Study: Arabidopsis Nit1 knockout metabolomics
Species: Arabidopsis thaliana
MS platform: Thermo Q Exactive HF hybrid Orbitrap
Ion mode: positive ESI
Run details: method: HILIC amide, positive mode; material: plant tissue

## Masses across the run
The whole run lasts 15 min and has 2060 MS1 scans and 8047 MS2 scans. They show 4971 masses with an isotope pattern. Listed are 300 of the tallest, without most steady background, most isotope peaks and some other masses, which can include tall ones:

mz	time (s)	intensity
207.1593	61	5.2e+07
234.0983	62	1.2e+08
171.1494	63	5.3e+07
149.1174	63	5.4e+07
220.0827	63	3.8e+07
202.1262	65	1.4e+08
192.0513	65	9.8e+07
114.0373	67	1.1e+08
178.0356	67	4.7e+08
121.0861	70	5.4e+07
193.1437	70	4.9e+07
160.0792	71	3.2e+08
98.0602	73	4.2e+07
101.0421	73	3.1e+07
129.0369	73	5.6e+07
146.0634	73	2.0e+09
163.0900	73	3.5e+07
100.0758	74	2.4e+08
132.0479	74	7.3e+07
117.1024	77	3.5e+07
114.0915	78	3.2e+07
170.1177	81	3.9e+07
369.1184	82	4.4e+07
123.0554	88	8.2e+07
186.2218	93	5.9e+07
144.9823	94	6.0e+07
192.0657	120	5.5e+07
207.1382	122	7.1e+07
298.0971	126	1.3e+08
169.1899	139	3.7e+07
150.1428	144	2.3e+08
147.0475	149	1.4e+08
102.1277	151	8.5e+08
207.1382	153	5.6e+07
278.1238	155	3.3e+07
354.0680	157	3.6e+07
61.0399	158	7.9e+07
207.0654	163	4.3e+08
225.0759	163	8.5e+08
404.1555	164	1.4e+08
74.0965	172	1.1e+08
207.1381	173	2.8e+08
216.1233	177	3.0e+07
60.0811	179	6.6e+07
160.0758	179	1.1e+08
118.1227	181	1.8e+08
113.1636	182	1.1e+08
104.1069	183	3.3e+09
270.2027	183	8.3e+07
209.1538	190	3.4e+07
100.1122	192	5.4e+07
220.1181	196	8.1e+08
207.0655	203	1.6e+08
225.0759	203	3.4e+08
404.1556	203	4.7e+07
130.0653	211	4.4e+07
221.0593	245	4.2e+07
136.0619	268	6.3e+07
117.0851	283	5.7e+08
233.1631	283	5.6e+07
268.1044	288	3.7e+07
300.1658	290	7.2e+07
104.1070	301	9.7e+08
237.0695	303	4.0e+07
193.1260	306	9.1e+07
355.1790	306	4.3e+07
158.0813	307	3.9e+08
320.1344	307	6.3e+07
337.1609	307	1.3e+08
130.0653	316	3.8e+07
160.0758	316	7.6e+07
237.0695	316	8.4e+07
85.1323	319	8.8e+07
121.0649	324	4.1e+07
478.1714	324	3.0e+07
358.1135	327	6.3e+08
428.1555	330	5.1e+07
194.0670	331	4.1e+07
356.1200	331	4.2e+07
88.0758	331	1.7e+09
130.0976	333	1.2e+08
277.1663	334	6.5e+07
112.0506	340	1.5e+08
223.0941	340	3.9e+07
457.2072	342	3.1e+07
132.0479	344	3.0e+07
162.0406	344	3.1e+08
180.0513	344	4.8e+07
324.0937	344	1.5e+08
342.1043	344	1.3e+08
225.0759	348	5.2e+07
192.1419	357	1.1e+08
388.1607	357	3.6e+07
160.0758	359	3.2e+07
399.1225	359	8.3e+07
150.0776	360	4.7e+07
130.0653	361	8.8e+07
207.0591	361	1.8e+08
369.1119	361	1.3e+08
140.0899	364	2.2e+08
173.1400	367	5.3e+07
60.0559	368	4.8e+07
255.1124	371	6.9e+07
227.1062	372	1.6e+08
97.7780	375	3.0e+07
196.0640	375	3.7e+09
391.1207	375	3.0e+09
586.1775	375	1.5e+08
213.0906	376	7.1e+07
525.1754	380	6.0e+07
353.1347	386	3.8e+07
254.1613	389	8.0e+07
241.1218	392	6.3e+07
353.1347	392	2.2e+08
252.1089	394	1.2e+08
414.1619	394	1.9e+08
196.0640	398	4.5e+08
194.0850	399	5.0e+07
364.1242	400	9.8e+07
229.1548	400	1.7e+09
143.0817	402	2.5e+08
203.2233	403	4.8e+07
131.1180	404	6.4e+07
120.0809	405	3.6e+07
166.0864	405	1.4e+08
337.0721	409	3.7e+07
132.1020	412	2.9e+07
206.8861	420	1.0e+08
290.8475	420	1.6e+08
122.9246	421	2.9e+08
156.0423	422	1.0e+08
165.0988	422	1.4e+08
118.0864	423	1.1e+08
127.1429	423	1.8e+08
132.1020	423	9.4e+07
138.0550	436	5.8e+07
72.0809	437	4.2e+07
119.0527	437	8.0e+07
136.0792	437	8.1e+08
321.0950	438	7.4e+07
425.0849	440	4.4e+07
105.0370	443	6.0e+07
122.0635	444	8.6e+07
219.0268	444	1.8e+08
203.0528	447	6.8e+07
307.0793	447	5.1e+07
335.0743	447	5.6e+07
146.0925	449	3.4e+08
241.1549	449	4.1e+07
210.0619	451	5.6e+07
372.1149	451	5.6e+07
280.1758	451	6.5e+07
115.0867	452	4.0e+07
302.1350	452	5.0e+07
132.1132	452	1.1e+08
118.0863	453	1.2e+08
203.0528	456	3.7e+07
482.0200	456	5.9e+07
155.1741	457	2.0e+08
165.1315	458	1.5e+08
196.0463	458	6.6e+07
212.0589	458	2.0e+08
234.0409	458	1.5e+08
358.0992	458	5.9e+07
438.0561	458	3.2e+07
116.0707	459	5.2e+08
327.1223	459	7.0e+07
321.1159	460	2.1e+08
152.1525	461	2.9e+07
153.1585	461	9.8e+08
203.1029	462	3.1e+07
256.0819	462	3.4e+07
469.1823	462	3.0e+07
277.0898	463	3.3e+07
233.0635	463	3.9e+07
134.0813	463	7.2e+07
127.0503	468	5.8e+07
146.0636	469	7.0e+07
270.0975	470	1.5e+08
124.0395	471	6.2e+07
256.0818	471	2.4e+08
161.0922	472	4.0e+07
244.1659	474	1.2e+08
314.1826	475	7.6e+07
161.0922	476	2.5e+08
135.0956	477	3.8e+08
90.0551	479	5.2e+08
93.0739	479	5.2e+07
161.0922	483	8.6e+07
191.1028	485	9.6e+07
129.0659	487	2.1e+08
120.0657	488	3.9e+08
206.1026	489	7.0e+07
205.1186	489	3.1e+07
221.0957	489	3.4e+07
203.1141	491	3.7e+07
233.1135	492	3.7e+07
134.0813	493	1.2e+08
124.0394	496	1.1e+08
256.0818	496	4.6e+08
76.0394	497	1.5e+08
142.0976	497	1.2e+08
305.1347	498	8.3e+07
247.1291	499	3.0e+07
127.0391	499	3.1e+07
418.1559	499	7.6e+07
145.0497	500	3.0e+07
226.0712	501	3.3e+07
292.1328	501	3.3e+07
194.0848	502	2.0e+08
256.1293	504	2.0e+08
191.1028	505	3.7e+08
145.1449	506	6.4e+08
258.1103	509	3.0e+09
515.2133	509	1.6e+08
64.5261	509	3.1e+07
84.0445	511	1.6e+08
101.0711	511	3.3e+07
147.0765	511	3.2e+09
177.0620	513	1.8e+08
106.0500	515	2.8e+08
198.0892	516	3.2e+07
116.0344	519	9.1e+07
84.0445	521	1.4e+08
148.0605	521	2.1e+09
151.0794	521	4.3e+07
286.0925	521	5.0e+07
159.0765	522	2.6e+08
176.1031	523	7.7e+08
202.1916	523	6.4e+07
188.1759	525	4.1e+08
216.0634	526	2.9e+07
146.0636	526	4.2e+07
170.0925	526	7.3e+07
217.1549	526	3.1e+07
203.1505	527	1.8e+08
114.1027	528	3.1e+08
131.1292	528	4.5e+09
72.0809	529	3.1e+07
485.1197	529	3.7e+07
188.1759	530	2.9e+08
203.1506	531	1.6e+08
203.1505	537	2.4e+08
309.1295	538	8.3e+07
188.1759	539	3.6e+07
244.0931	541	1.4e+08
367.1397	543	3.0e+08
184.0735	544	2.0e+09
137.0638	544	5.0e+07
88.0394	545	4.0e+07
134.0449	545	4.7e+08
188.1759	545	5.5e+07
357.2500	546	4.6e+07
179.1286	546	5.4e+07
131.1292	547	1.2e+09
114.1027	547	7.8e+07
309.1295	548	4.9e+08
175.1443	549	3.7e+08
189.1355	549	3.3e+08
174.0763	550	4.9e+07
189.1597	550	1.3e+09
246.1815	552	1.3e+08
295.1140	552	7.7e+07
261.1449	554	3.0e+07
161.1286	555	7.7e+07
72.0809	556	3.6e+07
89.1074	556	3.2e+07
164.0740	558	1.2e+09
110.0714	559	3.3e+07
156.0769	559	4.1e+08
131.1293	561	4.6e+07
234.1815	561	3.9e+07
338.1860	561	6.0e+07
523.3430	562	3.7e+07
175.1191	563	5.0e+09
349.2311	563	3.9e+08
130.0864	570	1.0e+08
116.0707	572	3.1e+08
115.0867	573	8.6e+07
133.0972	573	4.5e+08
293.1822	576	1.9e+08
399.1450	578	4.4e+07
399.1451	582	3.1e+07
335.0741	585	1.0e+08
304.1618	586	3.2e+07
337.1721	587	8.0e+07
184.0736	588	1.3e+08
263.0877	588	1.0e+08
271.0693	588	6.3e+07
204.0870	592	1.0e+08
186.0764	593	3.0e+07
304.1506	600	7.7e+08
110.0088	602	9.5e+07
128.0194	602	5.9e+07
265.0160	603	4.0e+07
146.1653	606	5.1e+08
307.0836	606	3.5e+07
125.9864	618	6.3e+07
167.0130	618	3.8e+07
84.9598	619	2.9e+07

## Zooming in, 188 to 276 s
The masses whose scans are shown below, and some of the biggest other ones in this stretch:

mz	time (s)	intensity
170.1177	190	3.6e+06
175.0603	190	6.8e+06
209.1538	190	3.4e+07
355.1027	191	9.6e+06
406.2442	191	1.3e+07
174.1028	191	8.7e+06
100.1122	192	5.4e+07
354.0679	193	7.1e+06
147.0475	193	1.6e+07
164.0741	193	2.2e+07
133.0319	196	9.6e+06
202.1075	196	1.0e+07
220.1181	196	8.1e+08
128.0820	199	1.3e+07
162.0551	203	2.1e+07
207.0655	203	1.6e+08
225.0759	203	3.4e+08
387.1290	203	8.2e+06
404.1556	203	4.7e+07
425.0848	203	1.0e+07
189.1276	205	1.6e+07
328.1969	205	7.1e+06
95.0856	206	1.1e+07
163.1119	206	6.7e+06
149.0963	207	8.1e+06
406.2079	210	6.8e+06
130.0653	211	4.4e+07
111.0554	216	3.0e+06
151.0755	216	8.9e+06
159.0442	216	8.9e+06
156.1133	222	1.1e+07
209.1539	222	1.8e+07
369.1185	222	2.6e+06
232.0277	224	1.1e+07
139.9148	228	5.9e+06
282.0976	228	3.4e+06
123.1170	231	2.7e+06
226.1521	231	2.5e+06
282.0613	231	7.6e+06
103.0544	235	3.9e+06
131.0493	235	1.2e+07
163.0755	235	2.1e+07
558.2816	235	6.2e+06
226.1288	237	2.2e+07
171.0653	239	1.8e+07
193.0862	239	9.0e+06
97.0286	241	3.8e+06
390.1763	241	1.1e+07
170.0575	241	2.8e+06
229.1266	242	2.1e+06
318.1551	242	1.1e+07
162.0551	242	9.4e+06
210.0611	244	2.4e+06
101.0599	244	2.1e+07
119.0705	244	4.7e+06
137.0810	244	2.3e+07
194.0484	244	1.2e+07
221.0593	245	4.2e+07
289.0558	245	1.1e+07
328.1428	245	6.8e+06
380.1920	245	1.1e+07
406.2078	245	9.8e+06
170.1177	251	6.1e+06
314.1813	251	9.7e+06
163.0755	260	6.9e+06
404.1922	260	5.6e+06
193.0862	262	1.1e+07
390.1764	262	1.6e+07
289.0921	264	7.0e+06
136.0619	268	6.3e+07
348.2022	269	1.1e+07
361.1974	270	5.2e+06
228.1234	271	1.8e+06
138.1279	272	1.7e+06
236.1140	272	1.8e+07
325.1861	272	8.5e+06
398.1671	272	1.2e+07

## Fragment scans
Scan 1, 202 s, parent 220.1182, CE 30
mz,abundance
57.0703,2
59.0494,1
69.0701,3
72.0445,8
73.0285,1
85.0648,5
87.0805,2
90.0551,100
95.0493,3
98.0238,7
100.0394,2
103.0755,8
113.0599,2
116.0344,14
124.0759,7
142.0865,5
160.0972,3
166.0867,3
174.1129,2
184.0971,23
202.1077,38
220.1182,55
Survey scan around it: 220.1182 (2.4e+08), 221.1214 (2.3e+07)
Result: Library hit: pantothenic acid; C9H17NO5; [M+H]+; CC(C)(CO)C(O)C(=O)NCCC(=O)O. Class: Organooxygen compounds.
Fragment ions: 220.1182 = C9H18NO5+ (precursor); 202.1077 = C9H16NO4+ (loss of H2O); 184.0971 = C9H14NO3+ (loss of 2 H2O); 174.1129 = C8H16NO3+ (loss of CH2O2); 166.0867 = C9H12NO2+ (loss of 3 H2O); 160.0972 = C7H14NO3+ (piece *CNC(=O)C(O)C(C)(C)CO); 142.0865 = C7H12NO2+ (loss of C2H6O3); 124.0759 = C7H10NO+; 116.0344 = C4H6NO3+ (piece *C(=O)NCCC(=O)O); 113.0599 = C6H9O2+; 103.0755 = C5H11O2+ (piece *C(O)C(C)(C)CO); 100.0394 = C4H6NO2+; 98.0238 = C4H4NO2+; 95.0493 = C6H7O+; 90.0551 = C3H8NO2+; 87.0805 = C5H11O+; 85.0648 = C5H9O+; 73.0285 = C3H5O2+; 72.0445 = C3H6NO+; 69.0701 = C5H9+; 59.0494 = C3H7O+; 57.0703 = C4H9+

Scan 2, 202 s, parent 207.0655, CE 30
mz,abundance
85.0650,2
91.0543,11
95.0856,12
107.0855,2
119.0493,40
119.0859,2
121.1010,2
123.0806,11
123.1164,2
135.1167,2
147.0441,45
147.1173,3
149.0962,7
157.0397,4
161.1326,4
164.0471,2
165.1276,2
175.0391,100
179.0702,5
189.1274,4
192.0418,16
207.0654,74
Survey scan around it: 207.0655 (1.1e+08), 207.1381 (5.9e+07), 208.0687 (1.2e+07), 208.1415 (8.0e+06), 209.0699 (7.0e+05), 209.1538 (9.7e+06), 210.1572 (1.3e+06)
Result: Composition C11H11O4+; not identified further. Likely class: Cinnamic acids and derivatives.
Fragment ions: 207.0654 = C11H11O4+ (precursor); 192.0418 = C10H8O4+•; 179.0702 = C10H11O3+ (loss of CO); 175.0391 = C10H7O3+ (loss of CH4O); 147.0441 = C9H7O2+ (loss of C2H4O2); 123.0806 = C8H11O+ (loss of C3O3); 119.0493 = C8H7O+ (loss of C3H4O3); 91.0543 = C7H7+

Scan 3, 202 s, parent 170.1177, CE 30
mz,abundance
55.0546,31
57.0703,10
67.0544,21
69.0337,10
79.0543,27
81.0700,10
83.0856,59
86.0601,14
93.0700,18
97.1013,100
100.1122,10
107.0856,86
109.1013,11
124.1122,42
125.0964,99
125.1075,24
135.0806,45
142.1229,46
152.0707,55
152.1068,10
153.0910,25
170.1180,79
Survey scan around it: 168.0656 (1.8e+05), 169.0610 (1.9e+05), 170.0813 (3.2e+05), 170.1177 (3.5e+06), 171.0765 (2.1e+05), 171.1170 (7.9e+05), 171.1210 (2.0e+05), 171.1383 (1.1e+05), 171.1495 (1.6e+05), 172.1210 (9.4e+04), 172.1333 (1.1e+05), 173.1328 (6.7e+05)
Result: Composition C9H16NO2+; not identified further.
Fragment ions: 170.1180 = C9H16NO2+ (precursor); 153.0910 = C9H13O2+ (loss of NH3); 152.1068 = C9H14NO+ (loss of H2O); 142.1229 = C8H16NO+ (loss of CO); 135.0806 = C9H11O+ (loss of H2O + NH3); 125.0964 = C8H13O+ (loss of CH3NO); 124.1122 = C8H14N+ (loss of CH2O2); 109.1013 = C8H13+ (loss of CH3NO2); 107.0856 = C8H11+ (loss of CH5NO2); 100.1122 = C6H14N+ (loss of C3H2O2); 97.1013 = C7H13+ (loss of C2H3NO2); 93.0700 = C7H9+ (loss of C2H7NO2); 86.0601 = C4H8NO+ (loss of C5H8O); 83.0856 = C6H11+ (loss of C3H5NO2); 81.0700 = C6H9+ (loss of C3H7NO2); 79.0543 = C6H7+ (loss of C3H9NO2); 69.0337 = C4H5O+; 67.0544 = C5H7+; 57.0703 = C4H9+; 55.0546 = C4H7+

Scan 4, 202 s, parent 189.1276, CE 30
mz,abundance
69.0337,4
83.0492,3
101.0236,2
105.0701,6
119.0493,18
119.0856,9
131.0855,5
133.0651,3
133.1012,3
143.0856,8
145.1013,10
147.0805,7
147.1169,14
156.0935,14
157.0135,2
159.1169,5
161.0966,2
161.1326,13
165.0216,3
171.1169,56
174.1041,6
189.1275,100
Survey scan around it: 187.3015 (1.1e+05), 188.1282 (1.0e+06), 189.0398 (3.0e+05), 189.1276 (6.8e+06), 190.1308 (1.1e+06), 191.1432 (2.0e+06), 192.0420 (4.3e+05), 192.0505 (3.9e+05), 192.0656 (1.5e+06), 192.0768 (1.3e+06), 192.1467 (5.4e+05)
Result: Composition C13H17O+; not identified further. Possibly formed in the source.
Fragment ions: 189.1275 = C13H17O+ (precursor); 174.1041 = C12H14O+•; 171.1169 = C13H15+ (loss of H2O); 161.1326 = C12H17+ (loss of CO); 161.0966 = C11H13O+ (loss of C2H4); 159.1169 = C12H15+ (loss of CH2O); 156.0935 = C12H12+•; 147.1169 = C11H15+ (loss of C2H2O); 147.0805 = C10H11O+ (loss of C3H6); 145.1013 = C11H13+ (loss of C2H4O); 143.0856 = C11H11+ (loss of C2H6O); 133.1012 = C10H13+ (loss of C3H4O); 133.0651 = C9H9O+ (loss of C4H8); 131.0855 = C10H11+ (loss of C3H6O); 119.0856 = C9H11+ (loss of C4H6O); 119.0493 = C8H7O+ (loss of C5H10); 105.0701 = C8H9+ (loss of C5H8O); 83.0492 = C5H7O+; 69.0337 = C4H5O+

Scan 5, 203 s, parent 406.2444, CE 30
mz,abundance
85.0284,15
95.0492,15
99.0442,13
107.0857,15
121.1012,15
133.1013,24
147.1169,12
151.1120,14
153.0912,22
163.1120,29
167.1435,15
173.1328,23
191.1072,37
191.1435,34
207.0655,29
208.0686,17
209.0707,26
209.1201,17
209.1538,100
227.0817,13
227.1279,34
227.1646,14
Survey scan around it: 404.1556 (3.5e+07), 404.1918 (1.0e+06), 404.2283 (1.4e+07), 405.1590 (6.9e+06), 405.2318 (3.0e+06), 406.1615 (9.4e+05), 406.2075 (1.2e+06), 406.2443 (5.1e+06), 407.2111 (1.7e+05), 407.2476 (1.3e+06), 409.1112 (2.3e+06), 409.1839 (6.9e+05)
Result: Best ion formula, uncertain: C19H36NO8+.
Fragment ions: 227.1646 = C13H23O3+; 227.1279 = C12H19O4+; 209.1538 = C13H21O2+; 209.1201 = C15H15N+•; 207.0655 = C11H11O4+; 191.1435 = C13H19O+; 191.1072 = C12H15O2+; 173.1328 = C13H17+; 167.1435 = C11H19O+; 163.1120 = C11H15O+; 153.0912 = C9H13O2+; 151.1120 = C10H15O+; 147.1169 = C11H15+; 133.1013 = C10H13+; 121.1012 = C9H13+; 107.0857 = C8H11+; 99.0442 = C5H7O2+; 95.0492 = C6H7O+; 85.0284 = C4H5O2+

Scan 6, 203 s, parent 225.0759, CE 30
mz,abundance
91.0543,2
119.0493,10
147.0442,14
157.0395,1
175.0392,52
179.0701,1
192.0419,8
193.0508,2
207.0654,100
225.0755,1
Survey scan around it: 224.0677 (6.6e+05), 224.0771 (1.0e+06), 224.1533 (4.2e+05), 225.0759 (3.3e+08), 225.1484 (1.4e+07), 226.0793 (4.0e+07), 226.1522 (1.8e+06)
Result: C11H12O5, seen as [M+H]+. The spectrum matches Sinapic acid, COc1cc(C=CC(=O)O)cc(OC)c1O (MSI level 2). Regioisomers cannot be ruled out by MS2. Compound class: Cinnamic acids and derivatives.
Fragment ions: 225.0755 = C11H13O5+ (precursor); 207.0654 = C11H11O4+ (loss of H2O); 179.0701 = C10H11O3+ (loss of CH2O2); 175.0392 = C10H7O3+; 147.0442 = C9H7O2+ coumaroyl acylium; 119.0493 = C8H7O+; 91.0543 = C7H7+ benzyl/tropylium

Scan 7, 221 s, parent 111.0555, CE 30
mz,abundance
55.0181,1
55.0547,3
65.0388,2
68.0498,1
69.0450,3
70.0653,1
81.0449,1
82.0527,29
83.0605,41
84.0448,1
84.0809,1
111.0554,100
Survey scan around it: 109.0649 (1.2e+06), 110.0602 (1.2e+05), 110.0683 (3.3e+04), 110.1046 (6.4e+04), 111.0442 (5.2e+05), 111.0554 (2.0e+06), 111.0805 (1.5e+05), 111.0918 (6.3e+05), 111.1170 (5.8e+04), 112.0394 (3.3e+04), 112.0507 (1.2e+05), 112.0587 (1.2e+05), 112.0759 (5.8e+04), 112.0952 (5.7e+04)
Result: [M+H]+ of C5H6N2O; best candidate, uncertain: Imidazole-4-acetaldehyde, O=CCc1c[nH]cn1. Likely class: Azoles.
Structure candidates for C5H6N2O [M+H]+, most likely first: Imidazole-4-acetaldehyde, O=CCc1c[nH]cn1, p=66%; other, p=34%
Fragment ions: 111.0554 = C5H7N2O+ (precursor); 83.0605 = C4H7N2+ (loss of CO); 69.0450 = C3H5N2+ (loss of C2H2O); 55.0547 = C4H7+ (loss of CN2O)

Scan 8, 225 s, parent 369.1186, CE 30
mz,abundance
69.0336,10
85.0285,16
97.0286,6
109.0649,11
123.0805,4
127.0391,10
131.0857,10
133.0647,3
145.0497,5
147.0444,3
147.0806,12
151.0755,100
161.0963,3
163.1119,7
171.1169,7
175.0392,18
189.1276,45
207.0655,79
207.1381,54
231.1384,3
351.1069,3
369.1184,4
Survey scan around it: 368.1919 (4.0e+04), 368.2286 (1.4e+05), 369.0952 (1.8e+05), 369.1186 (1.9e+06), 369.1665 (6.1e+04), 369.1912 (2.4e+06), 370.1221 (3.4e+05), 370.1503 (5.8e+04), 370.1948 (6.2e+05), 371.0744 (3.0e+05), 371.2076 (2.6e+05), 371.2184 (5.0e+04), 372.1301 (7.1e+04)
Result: [M+H-H2O]+ of C17H22O10; a weak lead is Sinapic acid O-glucoside, COc1cc(C=CC(=O)O)cc(OC)c1OC1OC(CO)C(O)C(O)C1O or something close to it. The spectrum may be mixed.
Structure candidates for C17H22O10 [M+H-H2O]+, most likely first: Sinapic acid O-glucoside, COc1cc(C=CC(=O)O)cc(OC)c1OC1OC(CO)C(O)C(O)C1O, p=26%; other, p=74%
Fragment ions: 369.1184 = C17H21O9+ (precursor); 207.1381 = C13H19O2+; 207.0655 = C11H11O4+; 189.1276 = C13H17O+; 175.0392 = C10H7O3+; 171.1169 = C13H15+; 163.1119 = C11H15O+; 151.0755 = C9H11O2+; 147.0806 = C10H11O+; 145.0497 = C6H9O4+; 131.0857 = C10H11+; 127.0391 = C6H7O3+; 109.0649 = C7H9O+; 97.0286 = C5H5O2+; 85.0285 = C4H5O2+; 69.0336 = C4H5O+

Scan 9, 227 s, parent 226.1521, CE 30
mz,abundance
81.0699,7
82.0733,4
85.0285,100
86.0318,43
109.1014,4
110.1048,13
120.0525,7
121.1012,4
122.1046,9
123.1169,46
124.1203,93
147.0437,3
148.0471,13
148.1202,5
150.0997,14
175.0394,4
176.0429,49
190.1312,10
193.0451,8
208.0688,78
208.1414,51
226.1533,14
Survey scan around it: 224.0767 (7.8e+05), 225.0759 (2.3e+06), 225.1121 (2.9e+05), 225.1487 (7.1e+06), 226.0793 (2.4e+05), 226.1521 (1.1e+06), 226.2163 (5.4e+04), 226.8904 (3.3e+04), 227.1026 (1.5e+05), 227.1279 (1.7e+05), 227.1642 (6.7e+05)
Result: Composition C13H21O3+; not identified further. The selected precursor is its M+1 isotope peak.

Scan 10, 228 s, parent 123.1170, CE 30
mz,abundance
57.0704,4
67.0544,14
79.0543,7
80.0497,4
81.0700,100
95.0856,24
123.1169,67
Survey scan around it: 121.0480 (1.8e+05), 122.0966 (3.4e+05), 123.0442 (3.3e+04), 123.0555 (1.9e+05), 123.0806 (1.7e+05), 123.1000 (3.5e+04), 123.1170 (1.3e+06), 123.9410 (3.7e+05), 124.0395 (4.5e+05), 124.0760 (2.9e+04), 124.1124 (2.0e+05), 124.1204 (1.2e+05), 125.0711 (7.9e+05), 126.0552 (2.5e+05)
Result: Composition C9H15+; not identified further.
Fragment ions: 123.1169 = C9H15+ (precursor); 95.0856 = C7H11+ (loss of C2H4); 81.0700 = C6H9+ (loss of C3H6); 79.0543 = C6H7+ (loss of C3H8); 67.0544 = C5H7+ (loss of C4H8); 57.0704 = C4H9+ (loss of C5H6)

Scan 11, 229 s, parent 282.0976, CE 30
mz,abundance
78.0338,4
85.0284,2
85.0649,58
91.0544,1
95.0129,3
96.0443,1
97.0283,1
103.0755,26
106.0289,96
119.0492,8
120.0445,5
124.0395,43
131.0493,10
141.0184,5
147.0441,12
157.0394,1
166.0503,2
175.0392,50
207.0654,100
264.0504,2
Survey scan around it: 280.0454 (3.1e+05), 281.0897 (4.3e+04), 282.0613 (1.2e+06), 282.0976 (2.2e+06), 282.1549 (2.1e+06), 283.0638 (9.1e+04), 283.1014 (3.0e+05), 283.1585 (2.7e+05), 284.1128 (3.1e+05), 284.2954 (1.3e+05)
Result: [M+H]+ of C13H15NO6; a weak lead is COc1cc(C=CC(=O)NCC(=O)O)cc(OC)c1O or something close to it. The spectrum may be mixed.
Structure candidates for C13H15NO6 [M+H]+, most likely first: COc1cc(C=CC(=O)NCC(=O)O)cc(OC)c1O, p=41%; COc1cc(C=CC(=O)O)cc(OC)c1OC(=O)CN (in silico), p=7%; other, p=52%
Fragment ions: 207.0654 = C11H11O4+ (loss of C2H5NO2); 175.0392 = C10H7O3+; 147.0441 = C9H7O2+; 141.0184 = C6H5O4+; 131.0493 = C9H7O+; 124.0395 = C6H6NO2+; 120.0445 = C7H6NO+; 119.0492 = C8H7O+; 106.0289 = C6H4NO+; 103.0755 = C5H11O2+; 85.0649 = C5H9O+; 78.0338 = C5H4N+

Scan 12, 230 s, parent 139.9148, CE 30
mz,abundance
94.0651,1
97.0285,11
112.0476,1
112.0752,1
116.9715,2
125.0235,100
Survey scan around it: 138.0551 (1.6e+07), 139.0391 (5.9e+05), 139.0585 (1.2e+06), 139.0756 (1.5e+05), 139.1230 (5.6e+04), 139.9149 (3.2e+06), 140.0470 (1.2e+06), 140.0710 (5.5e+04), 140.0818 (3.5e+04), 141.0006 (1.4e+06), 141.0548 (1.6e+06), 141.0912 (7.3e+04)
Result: No confident formula. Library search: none.

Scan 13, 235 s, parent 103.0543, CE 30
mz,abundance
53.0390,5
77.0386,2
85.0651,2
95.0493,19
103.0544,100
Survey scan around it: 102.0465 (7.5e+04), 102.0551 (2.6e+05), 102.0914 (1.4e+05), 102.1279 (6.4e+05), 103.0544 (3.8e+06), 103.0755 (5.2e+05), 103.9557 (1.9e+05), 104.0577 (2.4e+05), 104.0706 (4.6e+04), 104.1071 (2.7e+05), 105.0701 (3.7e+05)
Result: Composition C8H7+; not identified further.

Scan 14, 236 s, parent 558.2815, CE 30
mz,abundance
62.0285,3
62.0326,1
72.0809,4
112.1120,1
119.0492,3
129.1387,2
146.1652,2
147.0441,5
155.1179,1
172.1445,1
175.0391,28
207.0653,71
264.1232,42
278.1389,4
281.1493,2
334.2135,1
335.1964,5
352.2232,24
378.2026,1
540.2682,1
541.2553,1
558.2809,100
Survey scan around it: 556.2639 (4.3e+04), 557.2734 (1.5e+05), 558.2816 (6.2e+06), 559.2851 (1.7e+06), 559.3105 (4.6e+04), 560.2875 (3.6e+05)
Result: [M+H]+ of C29H39N3O8; a weak lead is N(1),N(8)-bis(sinapoyl)-spermidine, COc1cc(C=CC(=O)NCCCCNCCCNC(=O)C=Cc2cc(OC)c(O)c(OC)c2)cc(OC)c1O or something close to it.
Structure candidates for C29H39N3O8 [M+H]+, most likely first: N(1),N(8)-bis(sinapoyl)-spermidine, COc1cc(C=CC(=O)NCCCCNCCCNC(=O)C=Cc2cc(OC)c(O)c(OC)c2)cc(OC)c1O, p=33%; COc1cc(C=CC(=O)NCCCCN(CCCN)C(=O)C=Cc2cc(OC)c(O)c(OC)c2)cc(OC)c1O, p=11%; COc1cc(C=CC(=O)NCCCN(CCCCN)C(=O)C=Cc2cc(OC)c(O)c(OC)c2)cc(OC)c1O, p=9%; other, p=47%
Fragment ions: 558.2809 = C29H40N3O8+ (precursor); 352.2232 = C18H30N3O4+; 335.1964 = C18H27N2O4+; 278.1389 = C15H20NO4+; 264.1232 = C14H18NO4+; 207.0653 = C11H11O4+; 175.0391 = C10H7O3+; 147.0441 = C9H7O2+; 72.0809 = C4H10N+

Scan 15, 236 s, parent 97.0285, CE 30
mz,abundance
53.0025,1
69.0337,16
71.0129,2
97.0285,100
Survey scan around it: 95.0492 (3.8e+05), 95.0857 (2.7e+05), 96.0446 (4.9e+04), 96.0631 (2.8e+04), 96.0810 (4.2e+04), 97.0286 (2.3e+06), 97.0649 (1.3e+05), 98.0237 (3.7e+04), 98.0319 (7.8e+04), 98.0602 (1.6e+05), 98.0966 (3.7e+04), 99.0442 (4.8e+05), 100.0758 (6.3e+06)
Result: Likely formula C5H4O2 ([M+H]+, ion C5H5O2+).
Structure candidates for C5H4O2 [M+H]+, most likely first: 4-Pyrone, O=c1ccocc1, p=7%; 2,5-dioxabicyclo[4.1.0]hepta-1(6),3-diene, C1=COC2=C(C2)O1, p=5%; other, p=88%
Fragment ions: 97.0285 = C5H5O2+ (precursor); 71.0129 = C3H3O2+ (loss of C2H2); 69.0337 = C4H5O+ (loss of CO)

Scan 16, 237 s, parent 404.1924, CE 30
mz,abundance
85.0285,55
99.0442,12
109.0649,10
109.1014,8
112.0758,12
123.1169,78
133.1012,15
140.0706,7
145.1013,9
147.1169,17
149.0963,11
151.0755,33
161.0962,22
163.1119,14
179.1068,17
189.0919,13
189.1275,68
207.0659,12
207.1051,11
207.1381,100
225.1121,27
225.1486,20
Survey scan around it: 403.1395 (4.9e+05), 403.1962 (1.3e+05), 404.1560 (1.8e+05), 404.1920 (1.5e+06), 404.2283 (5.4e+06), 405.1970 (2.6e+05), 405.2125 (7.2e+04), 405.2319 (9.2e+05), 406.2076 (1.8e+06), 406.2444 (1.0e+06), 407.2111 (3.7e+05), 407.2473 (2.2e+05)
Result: Likely formula C18H26O9 ([M+NH4]+, ion C18H30NO9+). A better scan would help confirm this. The spectrum may be mixed.
Fragment ions: 225.1486 = C13H21O3+; 225.1121 = C12H17O4+; 207.1381 = C13H19O2+; 207.1051 = C15H13N+•; 207.0659 = C11H11O4+; 189.1275 = C13H17O+; 189.0919 = C12H13O2+; 179.1068 = C11H15O2+; 163.1119 = C11H15O+; 161.0962 = C11H13O+; 151.0755 = C9H11O2+; 149.0963 = C10H13O+; 147.1169 = C11H15+; 145.1013 = C11H13+; 133.1012 = C10H13+; 123.1169 = C9H15+; 109.1014 = C8H13+; 109.0649 = C7H9O+; 99.0442 = C5H7O2+; 85.0285 = C4H5O2+

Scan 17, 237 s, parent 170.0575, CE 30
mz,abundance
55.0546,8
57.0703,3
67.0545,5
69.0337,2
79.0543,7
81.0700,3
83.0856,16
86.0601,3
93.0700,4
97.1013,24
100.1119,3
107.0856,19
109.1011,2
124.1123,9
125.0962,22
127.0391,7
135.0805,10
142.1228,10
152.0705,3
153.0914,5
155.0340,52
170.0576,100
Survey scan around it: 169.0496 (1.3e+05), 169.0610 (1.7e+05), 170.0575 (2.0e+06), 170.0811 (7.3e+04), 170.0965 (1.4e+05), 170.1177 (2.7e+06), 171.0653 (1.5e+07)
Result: Fragments with one fitting formula: 155.0340 C7H7O4+, 127.0391 C6H7O3+, 93.0700 C7H9+, 86.0601 C4H8NO+, 79.0543 C6H7+, 67.0545 C5H7+, 57.0703 C4H9+, 55.0546 C4H7+. No confident formula. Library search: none. The spectrum may be mixed.

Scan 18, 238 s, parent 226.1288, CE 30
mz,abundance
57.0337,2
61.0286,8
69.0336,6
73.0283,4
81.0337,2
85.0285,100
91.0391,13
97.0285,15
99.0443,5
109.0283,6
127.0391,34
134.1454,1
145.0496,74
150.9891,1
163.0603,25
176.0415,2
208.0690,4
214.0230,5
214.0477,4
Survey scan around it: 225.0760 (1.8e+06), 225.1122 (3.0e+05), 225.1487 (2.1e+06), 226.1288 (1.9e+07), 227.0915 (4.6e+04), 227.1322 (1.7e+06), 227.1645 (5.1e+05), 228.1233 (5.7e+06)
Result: [M+NH4]+ of C8H16O6; a weak lead is Eleutheroside C, CCOC1OC(CO)C(O)C(O)C1O or something close to it. Likely class: Organooxygen compounds.
Fragment ions: 163.0603 = C6H11O5+; 145.0496 = C6H9O4+; 127.0391 = C6H7O3+; 109.0283 = C6H5O2+; 99.0443 = C5H7O2+; 97.0285 = C5H5O2+; 91.0391 = C3H7O3+; 85.0285 = C4H5O2+; 73.0283 = C3H5O2+; 69.0336 = C4H5O+; 61.0286 = C2H5O2+

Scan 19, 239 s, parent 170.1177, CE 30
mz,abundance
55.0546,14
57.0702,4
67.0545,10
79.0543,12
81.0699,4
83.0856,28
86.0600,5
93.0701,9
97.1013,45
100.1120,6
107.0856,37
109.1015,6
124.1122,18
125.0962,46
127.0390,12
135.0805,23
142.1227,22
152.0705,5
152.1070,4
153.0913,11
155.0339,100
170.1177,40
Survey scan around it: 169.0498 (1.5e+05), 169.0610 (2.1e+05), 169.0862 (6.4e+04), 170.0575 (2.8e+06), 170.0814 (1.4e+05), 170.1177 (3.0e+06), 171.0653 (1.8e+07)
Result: Composition C9H16NO2+; not identified further. The spectrum may be mixed.
Structure candidates for C9H17NO3 [M+H-H2O]+, most likely first: 9-amino-9-oxononanoic acid, NC(=O)CCCCCCCC(=O)O, p=10%; other, p=90%
Fragment ions: 170.1177 = C9H16NO2+ (precursor); 153.0913 = C9H13O2+ (loss of NH3); 142.1227 = C8H16NO+ (loss of CO); 135.0805 = C9H11O+ (loss of H2O + NH3); 125.0962 = C8H13O+ (loss of CH3NO); 124.1122 = C8H14N+ (loss of CH2O2); 109.1015 = C8H13+ (loss of CH3NO2); 107.0856 = C8H11+ (loss of CH5NO2); 100.1120 = C6H14N+ (loss of C3H2O2); 97.1013 = C7H13+ (loss of C2H3NO2); 93.0701 = C7H9+ (loss of C2H7NO2); 86.0600 = C4H8NO+ (loss of C5H8O); 83.0856 = C6H11+ (loss of C3H5NO2); 81.0699 = C6H9+ (loss of C3H7NO2); 79.0543 = C6H7+ (loss of C3H9NO2); 67.0545 = C5H7+; 57.0702 = C4H9+; 55.0546 = C4H7+

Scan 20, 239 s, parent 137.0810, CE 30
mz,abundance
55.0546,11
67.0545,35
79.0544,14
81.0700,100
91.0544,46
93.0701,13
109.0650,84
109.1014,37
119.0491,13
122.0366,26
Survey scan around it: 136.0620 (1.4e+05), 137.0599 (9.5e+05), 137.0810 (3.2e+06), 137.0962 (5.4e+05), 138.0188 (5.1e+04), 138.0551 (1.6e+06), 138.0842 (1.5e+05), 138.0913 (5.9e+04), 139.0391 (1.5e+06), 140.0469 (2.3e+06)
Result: Composition C5H13O4+; not identified further. A better scan would help confirm this.

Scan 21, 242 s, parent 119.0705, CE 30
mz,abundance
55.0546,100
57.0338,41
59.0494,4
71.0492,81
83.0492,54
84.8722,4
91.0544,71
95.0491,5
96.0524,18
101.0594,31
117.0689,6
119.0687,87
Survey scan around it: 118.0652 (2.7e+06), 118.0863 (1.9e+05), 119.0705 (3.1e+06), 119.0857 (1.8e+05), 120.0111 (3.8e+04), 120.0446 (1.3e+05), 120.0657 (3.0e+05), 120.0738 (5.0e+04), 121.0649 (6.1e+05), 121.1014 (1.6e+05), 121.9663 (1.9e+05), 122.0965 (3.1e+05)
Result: Losses from the precursor: H2O to 101.0594, 2 H2O to 83.0492, CH2O2 + H2O to 55.0546. Fragments with one fitting formula: 101.0594 C5H9O2+, 71.0492 C4H7O+, 57.0338 C3H5O+, 55.0546 C4H7+. No confident formula. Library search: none.

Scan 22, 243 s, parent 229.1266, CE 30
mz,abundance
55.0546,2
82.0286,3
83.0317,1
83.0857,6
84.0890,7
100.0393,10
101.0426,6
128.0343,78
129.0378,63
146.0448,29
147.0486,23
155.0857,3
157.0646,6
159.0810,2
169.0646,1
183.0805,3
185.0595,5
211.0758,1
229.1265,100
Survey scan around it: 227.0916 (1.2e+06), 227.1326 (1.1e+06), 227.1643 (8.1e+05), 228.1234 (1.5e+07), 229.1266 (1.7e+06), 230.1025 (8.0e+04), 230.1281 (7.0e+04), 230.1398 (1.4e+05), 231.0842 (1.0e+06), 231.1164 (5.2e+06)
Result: Composition C11H18NO4+; not identified further. The selected precursor is its M+1 isotope peak.

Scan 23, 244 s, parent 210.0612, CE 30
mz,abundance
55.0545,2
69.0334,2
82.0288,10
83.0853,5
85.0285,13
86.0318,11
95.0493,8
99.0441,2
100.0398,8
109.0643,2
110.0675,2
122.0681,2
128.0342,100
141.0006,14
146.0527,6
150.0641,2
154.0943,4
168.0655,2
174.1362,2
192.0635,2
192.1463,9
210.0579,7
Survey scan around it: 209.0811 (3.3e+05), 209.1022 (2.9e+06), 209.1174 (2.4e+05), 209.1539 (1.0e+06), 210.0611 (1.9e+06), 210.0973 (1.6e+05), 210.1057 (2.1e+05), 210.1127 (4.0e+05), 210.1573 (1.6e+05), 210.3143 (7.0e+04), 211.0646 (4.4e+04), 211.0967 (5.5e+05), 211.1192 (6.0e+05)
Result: Likely formula C6H11NO7 ([M+H]+, ion C6H12NO7+).
Fragment ions: 128.0342 = C5H6NO3+; 100.0398 = C4H6NO2+; 85.0285 = C4H5O2+; 82.0288 = C4H4NO+

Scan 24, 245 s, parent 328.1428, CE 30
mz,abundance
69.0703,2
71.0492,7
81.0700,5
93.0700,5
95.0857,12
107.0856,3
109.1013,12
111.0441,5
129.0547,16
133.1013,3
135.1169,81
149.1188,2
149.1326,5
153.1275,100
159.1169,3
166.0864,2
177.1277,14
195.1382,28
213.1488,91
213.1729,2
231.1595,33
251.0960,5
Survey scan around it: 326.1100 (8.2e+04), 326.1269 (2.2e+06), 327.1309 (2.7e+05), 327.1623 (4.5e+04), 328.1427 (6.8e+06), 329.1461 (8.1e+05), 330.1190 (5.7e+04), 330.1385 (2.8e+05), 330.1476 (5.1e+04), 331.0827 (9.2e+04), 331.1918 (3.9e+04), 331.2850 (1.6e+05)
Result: Likely formula C12H22O7S ([M+NH4]+, ion C12H26NO7S+).
Fragment ions: 251.0960 = C10H19O5S+ (loss of C2H7NO2); 231.1595 = C12H23O4+ (loss of H3NO3S); 177.1277 = C12H17O+; 153.1275 = C10H17O+; 149.1326 = C11H17+; 135.1169 = C10H15+; 129.0547 = C6H9O3+; 111.0441 = C6H7O2+; 109.1013 = C8H13+; 95.0857 = C7H11+; 93.0700 = C7H9+; 81.0700 = C6H9+; 71.0492 = C4H7O+

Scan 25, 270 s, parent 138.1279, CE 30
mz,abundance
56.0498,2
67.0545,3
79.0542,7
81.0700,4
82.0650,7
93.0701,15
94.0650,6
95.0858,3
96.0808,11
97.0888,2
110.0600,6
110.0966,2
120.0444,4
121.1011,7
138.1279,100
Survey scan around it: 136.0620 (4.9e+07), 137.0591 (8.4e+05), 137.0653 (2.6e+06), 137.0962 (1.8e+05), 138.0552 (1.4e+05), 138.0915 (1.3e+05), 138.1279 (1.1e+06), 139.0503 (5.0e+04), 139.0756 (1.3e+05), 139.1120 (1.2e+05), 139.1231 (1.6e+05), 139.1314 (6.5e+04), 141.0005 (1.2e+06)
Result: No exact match. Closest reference: 4S-Hydroxy-2E-nonenal, CCCCCC(O)C=CC=O ([M+H-H2O]+ 139.1117), shifted by -0.9840 (+HN -O). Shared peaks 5, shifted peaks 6. That gives C9H16N+. Probably O replaced by NH (such as acid to amide); the site is not known. The scaffold is a hypothesis.
Fragment ions: 138.1279 = C9H16N+ (precursor); 121.1011 = C9H13+ (loss of NH3); 110.0966 = C7H12N+ (loss of C2H4); 96.0808 = C6H10N+ (loss of C3H6); 95.0858 = C7H11+ (loss of C2H5N); 94.0650 = C6H8N+ (loss of C3H8); 93.0701 = C7H9+ (loss of C2H7N); 82.0650 = C5H8N+ (loss of C4H8); 81.0700 = C6H9+ (loss of C3H7N); 79.0542 = C6H7+ (loss of C3H9N)

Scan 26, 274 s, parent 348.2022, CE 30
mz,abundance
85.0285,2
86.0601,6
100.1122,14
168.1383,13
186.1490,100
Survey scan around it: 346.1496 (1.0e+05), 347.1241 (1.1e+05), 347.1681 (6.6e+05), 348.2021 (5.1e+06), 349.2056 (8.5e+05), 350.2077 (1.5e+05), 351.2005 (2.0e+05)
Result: Composition C16H30NO7+; not identified further. Likely class: Fatty Acyls.
Fragment ions: 186.1490 = C10H20NO2+; 168.1383 = C10H18NO+; 100.1122 = C6H14N+; 86.0601 = C4H8NO+

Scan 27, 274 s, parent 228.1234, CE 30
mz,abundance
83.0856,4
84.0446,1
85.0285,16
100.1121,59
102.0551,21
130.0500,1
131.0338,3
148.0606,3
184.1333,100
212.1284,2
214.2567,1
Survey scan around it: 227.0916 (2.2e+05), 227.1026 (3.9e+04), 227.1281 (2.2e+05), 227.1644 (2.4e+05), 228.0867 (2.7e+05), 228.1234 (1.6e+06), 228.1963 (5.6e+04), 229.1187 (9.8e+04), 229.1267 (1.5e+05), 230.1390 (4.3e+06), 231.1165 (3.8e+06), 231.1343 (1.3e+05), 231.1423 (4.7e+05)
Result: Best ion formula, uncertain: C11H18NO4+.
Fragment ions: 184.1333 = C10H18NO2+ (loss of CO2); 102.0551 = C4H8NO2+; 100.1121 = C6H14N+; 85.0285 = C4H5O2+; 83.0856 = C6H11+

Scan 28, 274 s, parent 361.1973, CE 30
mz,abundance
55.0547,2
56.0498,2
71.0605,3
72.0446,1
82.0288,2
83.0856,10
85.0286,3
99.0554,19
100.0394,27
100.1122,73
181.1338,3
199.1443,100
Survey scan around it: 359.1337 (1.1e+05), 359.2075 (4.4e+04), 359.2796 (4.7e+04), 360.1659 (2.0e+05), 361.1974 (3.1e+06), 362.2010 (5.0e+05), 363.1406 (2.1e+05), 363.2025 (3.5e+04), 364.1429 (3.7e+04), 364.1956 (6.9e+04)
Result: Likely formula C16H28N2O7 ([M+H]+, ion C16H29N2O7+).
Fragment ions: 199.1443 = C10H19N2O2+; 100.1122 = C6H14N+; 100.0394 = C4H6NO2+; 99.0554 = C4H7N2O+; 83.0856 = C6H11+

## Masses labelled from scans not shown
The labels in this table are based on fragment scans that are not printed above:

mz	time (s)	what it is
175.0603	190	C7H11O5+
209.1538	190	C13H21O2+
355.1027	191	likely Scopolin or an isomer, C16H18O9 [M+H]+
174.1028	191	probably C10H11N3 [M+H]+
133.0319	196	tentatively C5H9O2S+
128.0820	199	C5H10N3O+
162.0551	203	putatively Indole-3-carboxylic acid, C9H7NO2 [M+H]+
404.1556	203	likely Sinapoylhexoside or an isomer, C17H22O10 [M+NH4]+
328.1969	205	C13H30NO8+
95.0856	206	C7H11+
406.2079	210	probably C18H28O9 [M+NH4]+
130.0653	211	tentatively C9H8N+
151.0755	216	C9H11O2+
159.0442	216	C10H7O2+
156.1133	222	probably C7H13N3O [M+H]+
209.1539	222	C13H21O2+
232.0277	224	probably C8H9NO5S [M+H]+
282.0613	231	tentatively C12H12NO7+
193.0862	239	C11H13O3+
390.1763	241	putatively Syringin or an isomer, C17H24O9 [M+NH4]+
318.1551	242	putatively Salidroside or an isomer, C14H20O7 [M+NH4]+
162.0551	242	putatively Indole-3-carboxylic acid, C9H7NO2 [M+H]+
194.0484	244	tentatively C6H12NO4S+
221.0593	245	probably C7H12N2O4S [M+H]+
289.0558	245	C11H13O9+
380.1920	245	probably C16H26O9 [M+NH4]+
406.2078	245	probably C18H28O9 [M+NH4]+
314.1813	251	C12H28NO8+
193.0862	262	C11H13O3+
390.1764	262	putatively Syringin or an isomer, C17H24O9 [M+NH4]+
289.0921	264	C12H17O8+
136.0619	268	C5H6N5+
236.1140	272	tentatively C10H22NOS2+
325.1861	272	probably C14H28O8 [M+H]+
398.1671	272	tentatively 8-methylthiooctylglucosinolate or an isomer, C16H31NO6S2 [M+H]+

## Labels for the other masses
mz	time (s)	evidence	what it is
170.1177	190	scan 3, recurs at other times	C9H16NO2+ (perhaps background, or a peak's tail)
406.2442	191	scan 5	tentatively C19H36NO8+
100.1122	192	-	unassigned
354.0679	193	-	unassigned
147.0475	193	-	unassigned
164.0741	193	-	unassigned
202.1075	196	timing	probably [M+H-H2O]+ of the molecule that gives 220.1181 (putatively pantothenic acid)
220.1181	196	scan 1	putatively pantothenic acid, C9H17NO5 [M+H]+
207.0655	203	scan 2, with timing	probably [M+H-H2O]+ of the molecule that gives 225.0759 (putatively Sinapic acid)
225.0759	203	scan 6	putatively Sinapic acid, C11H12O5 [M+H]+
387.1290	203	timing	probably [M+H]+ of the molecule that gives 404.1556 (likely Sinapoylhexoside or an isomer)
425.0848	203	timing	probably [M+K]+ of the molecule that gives 404.1556 (likely Sinapoylhexoside or an isomer)
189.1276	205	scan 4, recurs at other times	C13H17O+ (perhaps background, or a peak's tail)
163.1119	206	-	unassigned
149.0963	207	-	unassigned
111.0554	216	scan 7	tentatively Imidazole-4-acetaldehyde, C5H6N2O [M+H]+
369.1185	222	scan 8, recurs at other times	tentatively Sinapic acid O-glucoside or an isomer, C17H22O10 [M+H-H2O]+ (the spectrum may be mixed) (perhaps background, or a peak's tail)
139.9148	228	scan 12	unassigned
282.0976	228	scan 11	tentatively COc1cc(C=CC(=O)NCC(=O)O)cc(OC)c1O or an isomer, C13H15NO6 [M+H]+ (the spectrum may be mixed)
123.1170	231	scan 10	C9H15+
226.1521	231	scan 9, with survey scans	probably an isotope peak of 225.1488
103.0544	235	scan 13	probably C8H7+
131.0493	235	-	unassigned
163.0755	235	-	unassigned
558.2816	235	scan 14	tentatively N(1),N(8)-bis(sinapoyl)-spermidine or an isomer, C29H39N3O8 [M+H]+
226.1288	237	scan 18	tentatively Eleutheroside C or an isomer, C8H16O6 [M+NH4]+
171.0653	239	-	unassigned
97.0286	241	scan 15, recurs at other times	probably C5H4O2 [M+H]+ (perhaps background, or a peak's tail)
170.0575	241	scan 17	unassigned
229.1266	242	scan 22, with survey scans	probably an isotope peak of 226.1288
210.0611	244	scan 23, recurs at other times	probably C6H11NO7 [M+H]+ (perhaps background, or a peak's tail)
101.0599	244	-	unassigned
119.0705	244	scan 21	unassigned
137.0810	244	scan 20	probably C5H13O4+
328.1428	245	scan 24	probably C12H22O7S [M+NH4]+
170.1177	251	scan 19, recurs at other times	C9H16NO2+ (the spectrum may be mixed) (perhaps background, or a peak's tail)
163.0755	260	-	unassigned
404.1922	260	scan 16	probably C18H26O9 [M+NH4]+ (the spectrum may be mixed)
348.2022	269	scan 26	C16H30NO7+
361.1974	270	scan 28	probably C16H28N2O7 [M+H]+
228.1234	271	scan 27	tentatively C11H18NO4+
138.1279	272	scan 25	C9H16N+

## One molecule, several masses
- At 196 s, 2 masses probably come from one molecule, putatively pantothenic acid (C9H17NO5): 220.1181 [M+H]+ and 202.1075 [M+H-H2O]+.
- At 203 s, 2 masses probably come from one molecule, putatively Sinapic acid (C11H12O5): 225.0759 [M+H]+ and 207.0655 [M+H-H2O]+.
- At 203 s, 3 masses probably come from one molecule, likely Sinapoylhexoside or an isomer (C17H22O10): 404.1556 [M+NH4]+, 387.1290 [M+H]+ and 425.0848 [M+K]+.